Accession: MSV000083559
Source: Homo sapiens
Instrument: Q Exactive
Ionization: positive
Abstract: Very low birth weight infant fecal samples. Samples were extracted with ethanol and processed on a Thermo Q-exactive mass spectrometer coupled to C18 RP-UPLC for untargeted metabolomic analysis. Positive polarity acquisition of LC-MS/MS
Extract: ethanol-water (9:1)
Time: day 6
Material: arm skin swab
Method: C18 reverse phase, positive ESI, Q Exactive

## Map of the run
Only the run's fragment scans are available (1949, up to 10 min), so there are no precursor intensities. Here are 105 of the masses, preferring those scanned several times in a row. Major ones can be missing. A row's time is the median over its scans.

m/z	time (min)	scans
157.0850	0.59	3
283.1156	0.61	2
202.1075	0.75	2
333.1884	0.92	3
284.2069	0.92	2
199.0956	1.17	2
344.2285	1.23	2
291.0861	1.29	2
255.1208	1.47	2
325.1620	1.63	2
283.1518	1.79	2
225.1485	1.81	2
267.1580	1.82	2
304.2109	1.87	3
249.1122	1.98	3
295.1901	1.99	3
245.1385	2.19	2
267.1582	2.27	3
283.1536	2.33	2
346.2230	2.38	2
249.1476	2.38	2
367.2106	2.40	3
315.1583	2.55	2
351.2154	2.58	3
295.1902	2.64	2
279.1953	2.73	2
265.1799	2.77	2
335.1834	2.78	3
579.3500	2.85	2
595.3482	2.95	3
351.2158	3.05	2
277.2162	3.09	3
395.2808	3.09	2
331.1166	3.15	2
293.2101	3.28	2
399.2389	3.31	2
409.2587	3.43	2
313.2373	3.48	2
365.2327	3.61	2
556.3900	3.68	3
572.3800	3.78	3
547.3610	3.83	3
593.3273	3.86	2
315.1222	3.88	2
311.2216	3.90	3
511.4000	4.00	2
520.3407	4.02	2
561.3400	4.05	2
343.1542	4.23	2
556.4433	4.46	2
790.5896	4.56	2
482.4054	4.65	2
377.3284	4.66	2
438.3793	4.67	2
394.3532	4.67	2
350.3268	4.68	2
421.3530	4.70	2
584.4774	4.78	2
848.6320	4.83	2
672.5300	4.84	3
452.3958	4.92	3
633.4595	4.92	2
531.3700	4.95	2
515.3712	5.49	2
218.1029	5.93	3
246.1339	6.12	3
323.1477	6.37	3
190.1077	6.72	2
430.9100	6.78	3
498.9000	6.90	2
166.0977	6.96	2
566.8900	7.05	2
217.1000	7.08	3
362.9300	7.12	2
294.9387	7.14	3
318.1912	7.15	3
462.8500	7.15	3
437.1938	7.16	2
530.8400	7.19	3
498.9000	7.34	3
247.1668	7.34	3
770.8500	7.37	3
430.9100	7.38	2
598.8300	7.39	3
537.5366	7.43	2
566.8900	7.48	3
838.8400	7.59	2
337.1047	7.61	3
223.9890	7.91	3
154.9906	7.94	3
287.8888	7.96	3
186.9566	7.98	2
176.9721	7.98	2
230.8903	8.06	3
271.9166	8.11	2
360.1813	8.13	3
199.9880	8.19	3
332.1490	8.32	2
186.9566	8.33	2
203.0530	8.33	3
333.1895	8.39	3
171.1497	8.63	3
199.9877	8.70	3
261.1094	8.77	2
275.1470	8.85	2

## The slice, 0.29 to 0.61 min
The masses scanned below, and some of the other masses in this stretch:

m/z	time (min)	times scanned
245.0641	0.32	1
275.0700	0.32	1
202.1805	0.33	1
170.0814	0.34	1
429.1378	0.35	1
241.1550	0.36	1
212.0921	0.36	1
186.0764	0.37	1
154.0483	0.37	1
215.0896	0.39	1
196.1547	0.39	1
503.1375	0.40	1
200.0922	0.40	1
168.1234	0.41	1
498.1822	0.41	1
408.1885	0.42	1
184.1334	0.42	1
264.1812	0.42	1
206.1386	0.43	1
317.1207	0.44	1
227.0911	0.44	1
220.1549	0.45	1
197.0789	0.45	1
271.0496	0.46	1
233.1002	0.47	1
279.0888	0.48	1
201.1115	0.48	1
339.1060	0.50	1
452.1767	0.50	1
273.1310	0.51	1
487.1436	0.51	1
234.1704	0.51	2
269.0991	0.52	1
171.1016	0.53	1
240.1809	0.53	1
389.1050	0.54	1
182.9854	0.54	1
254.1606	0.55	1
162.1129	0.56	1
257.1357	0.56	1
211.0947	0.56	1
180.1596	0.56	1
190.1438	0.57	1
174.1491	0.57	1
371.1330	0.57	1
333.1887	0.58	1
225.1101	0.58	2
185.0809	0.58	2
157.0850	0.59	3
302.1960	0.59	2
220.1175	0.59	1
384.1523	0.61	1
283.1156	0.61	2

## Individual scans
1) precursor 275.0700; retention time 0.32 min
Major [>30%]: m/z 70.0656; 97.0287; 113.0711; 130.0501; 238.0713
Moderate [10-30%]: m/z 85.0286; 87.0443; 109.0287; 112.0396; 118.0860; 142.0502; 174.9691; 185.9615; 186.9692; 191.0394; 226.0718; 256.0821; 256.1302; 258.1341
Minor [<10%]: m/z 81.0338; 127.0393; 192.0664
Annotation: Fragments with one fitting formula: 142.0502 C6H8NO3+, 130.0501 C5H8NO3+, 127.0393 C6H7O3+, 118.0860 C5H12NO2+, 113.0711 C5H9N2O+, 112.0396 C5H6NO2+, 97.0287 C5H5O2+, 87.0443 C4H7O2+, 85.0286 C4H5O2+, 81.0338 C5H5O+, 70.0656 C4H8N+. Commonly read as 70.0656 (proline immonium), though other structures fit. Formula candidates: C10H15N2O5S+, score 0.43.

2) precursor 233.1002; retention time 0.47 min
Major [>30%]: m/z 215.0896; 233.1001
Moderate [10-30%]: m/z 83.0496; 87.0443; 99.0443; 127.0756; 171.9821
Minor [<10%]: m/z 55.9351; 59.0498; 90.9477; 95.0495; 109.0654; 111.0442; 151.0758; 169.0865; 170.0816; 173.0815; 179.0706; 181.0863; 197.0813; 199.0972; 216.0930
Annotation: Mass differences fit H2O to 215.0896. Fragments with one fitting formula: 109.0654 C7H9O+, 95.0495 C6H7O+, 83.0496 C5H7O+, 59.0498 C3H7O+. Formula candidates: C14H17OS+, score 0.26; C8H18NaO6+, score 0.18.

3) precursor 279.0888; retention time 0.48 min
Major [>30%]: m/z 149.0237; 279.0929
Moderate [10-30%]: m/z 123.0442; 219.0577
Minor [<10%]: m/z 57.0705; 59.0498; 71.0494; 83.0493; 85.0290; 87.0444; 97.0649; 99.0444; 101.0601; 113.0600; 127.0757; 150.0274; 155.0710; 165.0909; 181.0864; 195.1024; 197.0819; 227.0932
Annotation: Fragments with one fitting formula: 155.0710 C8H11O3+, 113.0600 C6H9O2+, 101.0601 C5H9O2+, 99.0444 C5H7O2+, 87.0444 C4H7O2+, 85.0290 C4H5O2+, 59.0498 C3H7O+, 57.0705 C4H9+. Formula candidates: C14H16ClN2O2+, score 0.26.

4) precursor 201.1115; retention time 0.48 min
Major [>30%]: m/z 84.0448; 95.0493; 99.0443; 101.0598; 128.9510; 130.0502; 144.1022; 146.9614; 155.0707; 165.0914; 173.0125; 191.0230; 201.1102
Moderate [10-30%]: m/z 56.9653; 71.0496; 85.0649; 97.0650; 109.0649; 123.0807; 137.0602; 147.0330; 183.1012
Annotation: Ion formula C10H17O4+; adduct and structure open. Another ion of the same compound would help confirm this.
Peak assignments: 71.0496: C4H7O+; 85.0649: C5H9O+; 95.0493: C6H7O+; 97.0650: C6H9O+; 99.0443: C5H7O2+; 101.0598: C5H9O2+; 109.0649: C7H9O+; 123.0807: C8H11O+; 137.0602: C8H9O2+; 155.0707: C8H11O3+; 165.0914: C10H13O2+; 183.1012: C10H15O3+; 201.1102: precursor

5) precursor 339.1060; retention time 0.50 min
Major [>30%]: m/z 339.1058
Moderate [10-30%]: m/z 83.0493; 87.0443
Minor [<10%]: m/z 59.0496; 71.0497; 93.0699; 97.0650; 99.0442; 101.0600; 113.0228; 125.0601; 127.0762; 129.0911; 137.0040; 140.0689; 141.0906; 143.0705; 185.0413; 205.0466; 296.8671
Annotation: Best ion formula, uncertain: C14H20NaO8+. A better scan would help confirm this.
Peak assignments: 59.0496: C3H7O+; 71.0497: C4H7O+; 83.0493: C5H7O+; 87.0443: C4H7O2+; 93.0699: C7H9+; 97.0650: C6H9O+; 99.0442: C5H7O2+; 101.0600: C5H9O2+; 113.0228: C5H5O3+; 125.0601: C7H9O2+; 127.0762: C7H11O2+; 129.0911: C7H13O2+; 141.0906: C8H13O2+; 143.0705: C7H11O3+; 185.0413: C6H10NaO5+; 205.0466: C9H10NaO4+; 339.1058: precursor

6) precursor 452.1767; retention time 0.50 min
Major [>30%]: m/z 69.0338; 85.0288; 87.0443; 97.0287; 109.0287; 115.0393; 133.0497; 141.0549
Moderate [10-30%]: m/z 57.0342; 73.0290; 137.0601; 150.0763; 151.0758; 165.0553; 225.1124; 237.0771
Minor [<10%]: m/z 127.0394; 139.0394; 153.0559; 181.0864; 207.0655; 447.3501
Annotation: Tentatively COc1cc(OC2OC(COC3OCC(O)(CO)C3O)C(O)C(O)C2O)ccc1O or a related isomer (C18H26O12, [M+NH4]+).
Candidates for C18H26O12 [M+NH4]+, with the chance of each: COc1cc(OC2OC(COC3OCC(O)(CO)C3O)C(O)C(O)C2O)ccc1O (0.32); COc1cc(OC2OC(CO)C(O)C(O)C2OC2OCC(O)(CO)C2O)ccc1O (0.05); not listed (0.63)
Peak assignments: 57.0342: C3H5O+; 69.0338: C4H5O+; 73.0290: C3H5O2+; 85.0288: C4H5O2+; 87.0443: C4H7O2+; 97.0287: C5H5O2+; 109.0287: C6H5O2+; 115.0393: C5H7O3+; 127.0394: C6H7O3+; 133.0497: C5H9O4+; 137.0601: C8H9O2+; 139.0394: C7H7O3+; 141.0549: C7H9O3+; 150.0763: C5H12NO4+; 151.0758: C9H11O2+; 165.0553: C9H9O3+; 181.0864: C10H13O3+; 207.0655: C11H11O4+; 225.1124: C12H17O4+; 237.0771: C12H13O5+

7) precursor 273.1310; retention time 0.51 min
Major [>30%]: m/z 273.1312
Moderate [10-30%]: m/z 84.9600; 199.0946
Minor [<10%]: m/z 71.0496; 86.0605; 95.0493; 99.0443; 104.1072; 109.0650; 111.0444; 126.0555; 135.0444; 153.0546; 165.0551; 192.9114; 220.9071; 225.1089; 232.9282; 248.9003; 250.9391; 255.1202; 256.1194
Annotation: Ion C11H22NaO6+, likely [M+Na]+ of C11H22O6; structure open. A better scan would help confirm this.
Peak assignments: 71.0496: C4H7O+; 95.0493: C6H7O+; 99.0443: C5H7O2+; 109.0650: C7H9O+; 111.0444: C6H7O2+; 135.0444: C8H7O2+; 153.0546: C8H9O3+; 199.0946: C8H16NaO4+; 225.1089: C10H18NaO4+; 255.1202: C11H20NaO5+; 273.1312: precursor

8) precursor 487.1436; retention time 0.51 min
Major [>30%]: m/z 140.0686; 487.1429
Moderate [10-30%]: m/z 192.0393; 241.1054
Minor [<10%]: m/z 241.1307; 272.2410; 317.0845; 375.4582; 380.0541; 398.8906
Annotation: Best ion formula, uncertain: C19H28NaO13+.

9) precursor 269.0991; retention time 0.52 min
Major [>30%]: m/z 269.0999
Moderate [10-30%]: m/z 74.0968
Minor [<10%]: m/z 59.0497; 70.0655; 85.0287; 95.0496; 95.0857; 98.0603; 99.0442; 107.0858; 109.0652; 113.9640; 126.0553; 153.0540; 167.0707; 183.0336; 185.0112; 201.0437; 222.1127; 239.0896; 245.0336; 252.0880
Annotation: Mass differences fit CH2O to 239.0896. Fragments with one fitting formula: 109.0652 C7H9O+, 107.0858 C8H11+, 95.0857 C7H11+, 95.0496 C6H7O+, 85.0287 C4H5O2+, 59.0497 C3H7O+.

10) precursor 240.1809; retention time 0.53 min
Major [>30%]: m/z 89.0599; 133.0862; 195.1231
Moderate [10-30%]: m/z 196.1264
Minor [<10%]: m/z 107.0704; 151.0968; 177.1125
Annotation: [M+NH4]+ of C10H22O5, probably 3,6,9,12-Tetraoxatetradecan-1-ol, CCOCCOCCOCCOCCO. Class: Organooxygen compounds.
Candidates for C10H22O5 [M+NH4]+, with the chance of each: 3,6,9,12-Tetraoxatetradecan-1-ol, CCOCCOCCOCCOCCO (0.73); not listed (0.27)
Peak assignments: 89.0599: C4H9O2+; 107.0704: C4H11O3+; 151.0968: C6H15O4+; 177.1125: C8H17O4+; 195.1231: C8H19O5+

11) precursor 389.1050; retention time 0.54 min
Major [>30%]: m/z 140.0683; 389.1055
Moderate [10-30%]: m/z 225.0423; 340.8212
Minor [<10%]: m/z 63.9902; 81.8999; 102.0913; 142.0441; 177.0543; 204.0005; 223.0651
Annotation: Ion formula C14H22NaO11+; adduct and structure open. Another ion of the same compound would help confirm this.

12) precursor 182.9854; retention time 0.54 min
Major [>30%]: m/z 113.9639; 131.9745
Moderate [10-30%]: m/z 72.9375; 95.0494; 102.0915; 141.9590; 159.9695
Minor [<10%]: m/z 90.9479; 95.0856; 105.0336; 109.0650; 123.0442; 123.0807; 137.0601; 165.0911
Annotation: Reads as iron adduct ion (FeC5H7N2O2+).

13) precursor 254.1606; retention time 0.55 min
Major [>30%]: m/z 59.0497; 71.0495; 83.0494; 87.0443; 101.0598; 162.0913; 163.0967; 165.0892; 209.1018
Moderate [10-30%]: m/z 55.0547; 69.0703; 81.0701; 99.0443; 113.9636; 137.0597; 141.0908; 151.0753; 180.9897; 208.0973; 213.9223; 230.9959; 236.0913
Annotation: Ion C10H24NO6+, likely [M+NH4]+ of C10H20O6; structure open. A better scan would help confirm this.
Peak assignments: 55.0547: C4H7+; 59.0497: C3H7O+; 69.0703: C5H9+; 71.0495: C4H7O+; 81.0701: C6H9+; 83.0494: C5H7O+; 87.0443: C4H7O2+; 99.0443: C5H7O2+; 101.0598: C5H9O2+; 137.0597: C8H9O2+; 141.0908: C8H13O2+; 151.0753: C9H11O2+; 163.0967: C7H15O4+; 209.1018: C8H17O6+

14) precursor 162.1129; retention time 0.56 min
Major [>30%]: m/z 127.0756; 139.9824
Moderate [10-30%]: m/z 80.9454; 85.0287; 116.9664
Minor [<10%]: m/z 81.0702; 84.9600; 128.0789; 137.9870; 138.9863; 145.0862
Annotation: Ion C7H16NO3+, likely [M+NH4]+ of C7H12O3; structure open. Much of the strong signal is not assigned to this ion.

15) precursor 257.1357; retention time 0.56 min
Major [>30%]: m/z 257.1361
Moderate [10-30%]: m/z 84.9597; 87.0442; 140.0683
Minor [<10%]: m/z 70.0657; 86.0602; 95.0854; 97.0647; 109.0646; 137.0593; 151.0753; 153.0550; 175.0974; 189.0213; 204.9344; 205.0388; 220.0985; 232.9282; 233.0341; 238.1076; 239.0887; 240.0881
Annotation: Best ion formula, uncertain: C11H22NaO5+. Another ion of the same compound would help confirm this.

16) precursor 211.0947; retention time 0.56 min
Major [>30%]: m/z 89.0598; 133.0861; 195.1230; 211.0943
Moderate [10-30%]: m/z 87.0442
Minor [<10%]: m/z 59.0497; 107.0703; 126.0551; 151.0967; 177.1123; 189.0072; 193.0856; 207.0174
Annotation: Best ion formula, uncertain: C9H16NaO4+. May be an in-source fragment.
Peak assignments: 59.0497: C3H7O+; 87.0442: C4H7O2+; 89.0598: C4H9O2+; 107.0703: C4H11O3+; 133.0861: C6H13O3+; 151.0967: C6H15O4+; 211.0943: precursor

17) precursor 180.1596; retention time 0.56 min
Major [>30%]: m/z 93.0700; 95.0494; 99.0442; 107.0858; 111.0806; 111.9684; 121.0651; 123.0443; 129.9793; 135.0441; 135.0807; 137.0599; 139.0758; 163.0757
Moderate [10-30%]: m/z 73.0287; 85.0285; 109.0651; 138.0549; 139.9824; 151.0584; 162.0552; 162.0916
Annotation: No annotation.

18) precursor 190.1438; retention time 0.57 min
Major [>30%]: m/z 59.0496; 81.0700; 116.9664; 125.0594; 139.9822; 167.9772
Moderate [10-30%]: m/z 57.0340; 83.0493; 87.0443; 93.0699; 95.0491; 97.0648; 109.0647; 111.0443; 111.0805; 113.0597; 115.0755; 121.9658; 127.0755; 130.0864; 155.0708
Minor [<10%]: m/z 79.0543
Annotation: Ion C9H20NO3+, likely [M+NH4]+ of C9H16O3; structure open.
Peak assignments: 57.0340: C3H5O+; 59.0496: C3H7O+; 79.0543: C6H7+; 81.0700: C6H9+; 83.0493: C5H7O+; 87.0443: C4H7O2+; 93.0699: C7H9+; 95.0491: C6H7O+; 97.0648: C6H9O+; 109.0647: C7H9O+; 111.0805: C7H11O+; 113.0597: C6H9O2+; 115.0755: C6H11O2+; 127.0755: C7H11O2+

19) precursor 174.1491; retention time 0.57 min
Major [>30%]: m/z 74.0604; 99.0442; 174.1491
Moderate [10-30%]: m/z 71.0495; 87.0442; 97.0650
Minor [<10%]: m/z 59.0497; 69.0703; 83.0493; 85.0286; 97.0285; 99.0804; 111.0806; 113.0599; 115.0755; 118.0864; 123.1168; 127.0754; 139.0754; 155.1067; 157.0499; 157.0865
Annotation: Tentatively CC1(C)CC(O)CC(C)(C)N1O (C9H19NO2, [M+H]+).
Candidates for C9H19NO2 [M+H]+, with the chance of each: CC1(C)CC(O)CC(C)(C)N1O (0.55); 3,3,7,7-tetramethyloxazepan-5-ol, CC1(C)CC(O)CC(C)(C)ON1 (0.03); not listed (0.42)
Peak assignments: 59.0497: C3H7O+; 69.0703: C5H9+; 71.0495: C4H7O+; 74.0604: C3H8NO+; 83.0493: C5H7O+; 85.0286: C4H5O2+; 87.0442: C4H7O2+; 97.0650: C6H9O+; 99.0804: C6H11O+; 111.0806: C7H11O+; 115.0755: C6H11O2+; 118.0864: C5H12NO2+; 174.1491: precursor

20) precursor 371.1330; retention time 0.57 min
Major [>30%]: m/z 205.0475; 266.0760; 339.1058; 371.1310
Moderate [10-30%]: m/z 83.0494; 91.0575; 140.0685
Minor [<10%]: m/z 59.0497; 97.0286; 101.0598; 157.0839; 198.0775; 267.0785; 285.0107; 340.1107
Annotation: Mass differences fit CH4O to 339.1058. Fragments with one fitting formula: 83.0494 C5H7O+, 59.0497 C3H7O+.

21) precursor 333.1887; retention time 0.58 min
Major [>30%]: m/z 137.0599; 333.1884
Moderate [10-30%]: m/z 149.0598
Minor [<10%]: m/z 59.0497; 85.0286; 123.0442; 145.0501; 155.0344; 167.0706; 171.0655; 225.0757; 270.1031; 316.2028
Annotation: Best ion formula, uncertain: C14H30NaO7+. Another ion of the same compound would help confirm this.
Peak assignments: 59.0497: C3H7O+; 85.0286: C4H5O2+; 123.0442: C7H7O2+; 137.0599: C8H9O2+; 145.0501: C6H9O4+; 149.0598: C9H9O2+; 167.0706: C9H11O3+; 171.0655: C8H11O4+; 333.1884: precursor

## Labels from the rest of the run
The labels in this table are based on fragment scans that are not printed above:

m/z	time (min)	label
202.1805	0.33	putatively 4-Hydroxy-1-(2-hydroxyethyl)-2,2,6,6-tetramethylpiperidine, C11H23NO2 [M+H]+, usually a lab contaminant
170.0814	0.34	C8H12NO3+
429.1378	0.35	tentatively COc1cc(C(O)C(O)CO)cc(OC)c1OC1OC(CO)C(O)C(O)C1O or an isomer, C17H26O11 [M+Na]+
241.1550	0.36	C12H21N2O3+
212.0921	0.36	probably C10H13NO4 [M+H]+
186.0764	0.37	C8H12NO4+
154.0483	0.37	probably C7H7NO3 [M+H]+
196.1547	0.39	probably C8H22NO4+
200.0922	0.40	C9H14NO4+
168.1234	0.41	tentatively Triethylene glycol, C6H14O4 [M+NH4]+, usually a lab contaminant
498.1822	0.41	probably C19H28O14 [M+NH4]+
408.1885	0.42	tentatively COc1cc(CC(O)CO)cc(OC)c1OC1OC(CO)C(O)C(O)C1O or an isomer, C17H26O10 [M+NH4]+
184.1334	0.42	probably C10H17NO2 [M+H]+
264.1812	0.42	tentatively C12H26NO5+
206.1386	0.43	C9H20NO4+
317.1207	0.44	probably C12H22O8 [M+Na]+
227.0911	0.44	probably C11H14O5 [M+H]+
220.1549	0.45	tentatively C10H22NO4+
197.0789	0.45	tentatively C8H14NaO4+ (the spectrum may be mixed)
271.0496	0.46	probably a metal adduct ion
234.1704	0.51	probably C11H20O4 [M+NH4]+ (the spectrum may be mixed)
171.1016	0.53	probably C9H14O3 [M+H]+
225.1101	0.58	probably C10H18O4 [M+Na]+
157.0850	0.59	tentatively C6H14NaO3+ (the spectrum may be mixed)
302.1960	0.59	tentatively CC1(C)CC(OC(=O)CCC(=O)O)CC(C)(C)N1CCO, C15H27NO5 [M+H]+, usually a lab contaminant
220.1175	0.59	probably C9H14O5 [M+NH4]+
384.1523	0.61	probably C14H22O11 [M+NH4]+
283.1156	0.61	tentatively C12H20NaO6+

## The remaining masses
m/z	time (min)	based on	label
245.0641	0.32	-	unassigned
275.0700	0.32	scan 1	unassigned
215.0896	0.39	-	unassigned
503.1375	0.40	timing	probably [M+Na]+ of the molecule that gives 498.1822 (C19H28O14)
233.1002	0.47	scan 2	unassigned
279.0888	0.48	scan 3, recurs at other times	unassigned (perhaps background, or a peak's tail)
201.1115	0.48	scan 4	probably C10H17O4+
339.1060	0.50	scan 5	tentatively C14H20NaO8+
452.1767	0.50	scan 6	tentatively COc1cc(OC2OC(COC3OCC(O)(CO)C3O)C(O)C(O)C2O)ccc1O or an isomer, C18H26O12 [M+NH4]+
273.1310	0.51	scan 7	probably C11H22O6 [M+Na]+
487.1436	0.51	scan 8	tentatively C19H28NaO13+
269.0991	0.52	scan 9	unassigned
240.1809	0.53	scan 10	likely 3,6,9,12-Tetraoxatetradecan-1-ol, C10H22O5 [M+NH4]+, usually a lab contaminant
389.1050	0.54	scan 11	probably C14H22NaO11+
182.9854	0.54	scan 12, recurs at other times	probably an iron adduct ion (perhaps background, or a peak's tail)
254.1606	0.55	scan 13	probably C10H20O6 [M+NH4]+
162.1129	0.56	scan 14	probably C7H12O3 [M+NH4]+ (the spectrum may be mixed)
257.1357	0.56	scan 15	tentatively C11H22NaO5+
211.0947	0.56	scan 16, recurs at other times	tentatively C9H16NaO4+ (perhaps background, or a peak's tail)
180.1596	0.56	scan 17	unassigned
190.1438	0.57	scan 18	probably C9H16O3 [M+NH4]+
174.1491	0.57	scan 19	tentatively CC1(C)CC(O)CC(C)(C)N1O, C9H19NO2 [M+H]+
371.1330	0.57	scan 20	unassigned
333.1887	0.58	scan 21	tentatively C14H30NaO7+
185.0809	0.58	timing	probably [M+H-H2O]+ of the molecule that gives 220.1175 (C9H14O5)

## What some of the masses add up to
- At 0.41 min, 2 masses probably come from one molecule, C19H28O14: 498.1822 [M+NH4]+ and 503.1375 [M+Na]+.
- At 0.59 min, 2 masses probably come from one molecule, C9H14O5: 220.1175 [M+NH4]+ and 185.0809 [M+H-H2O]+.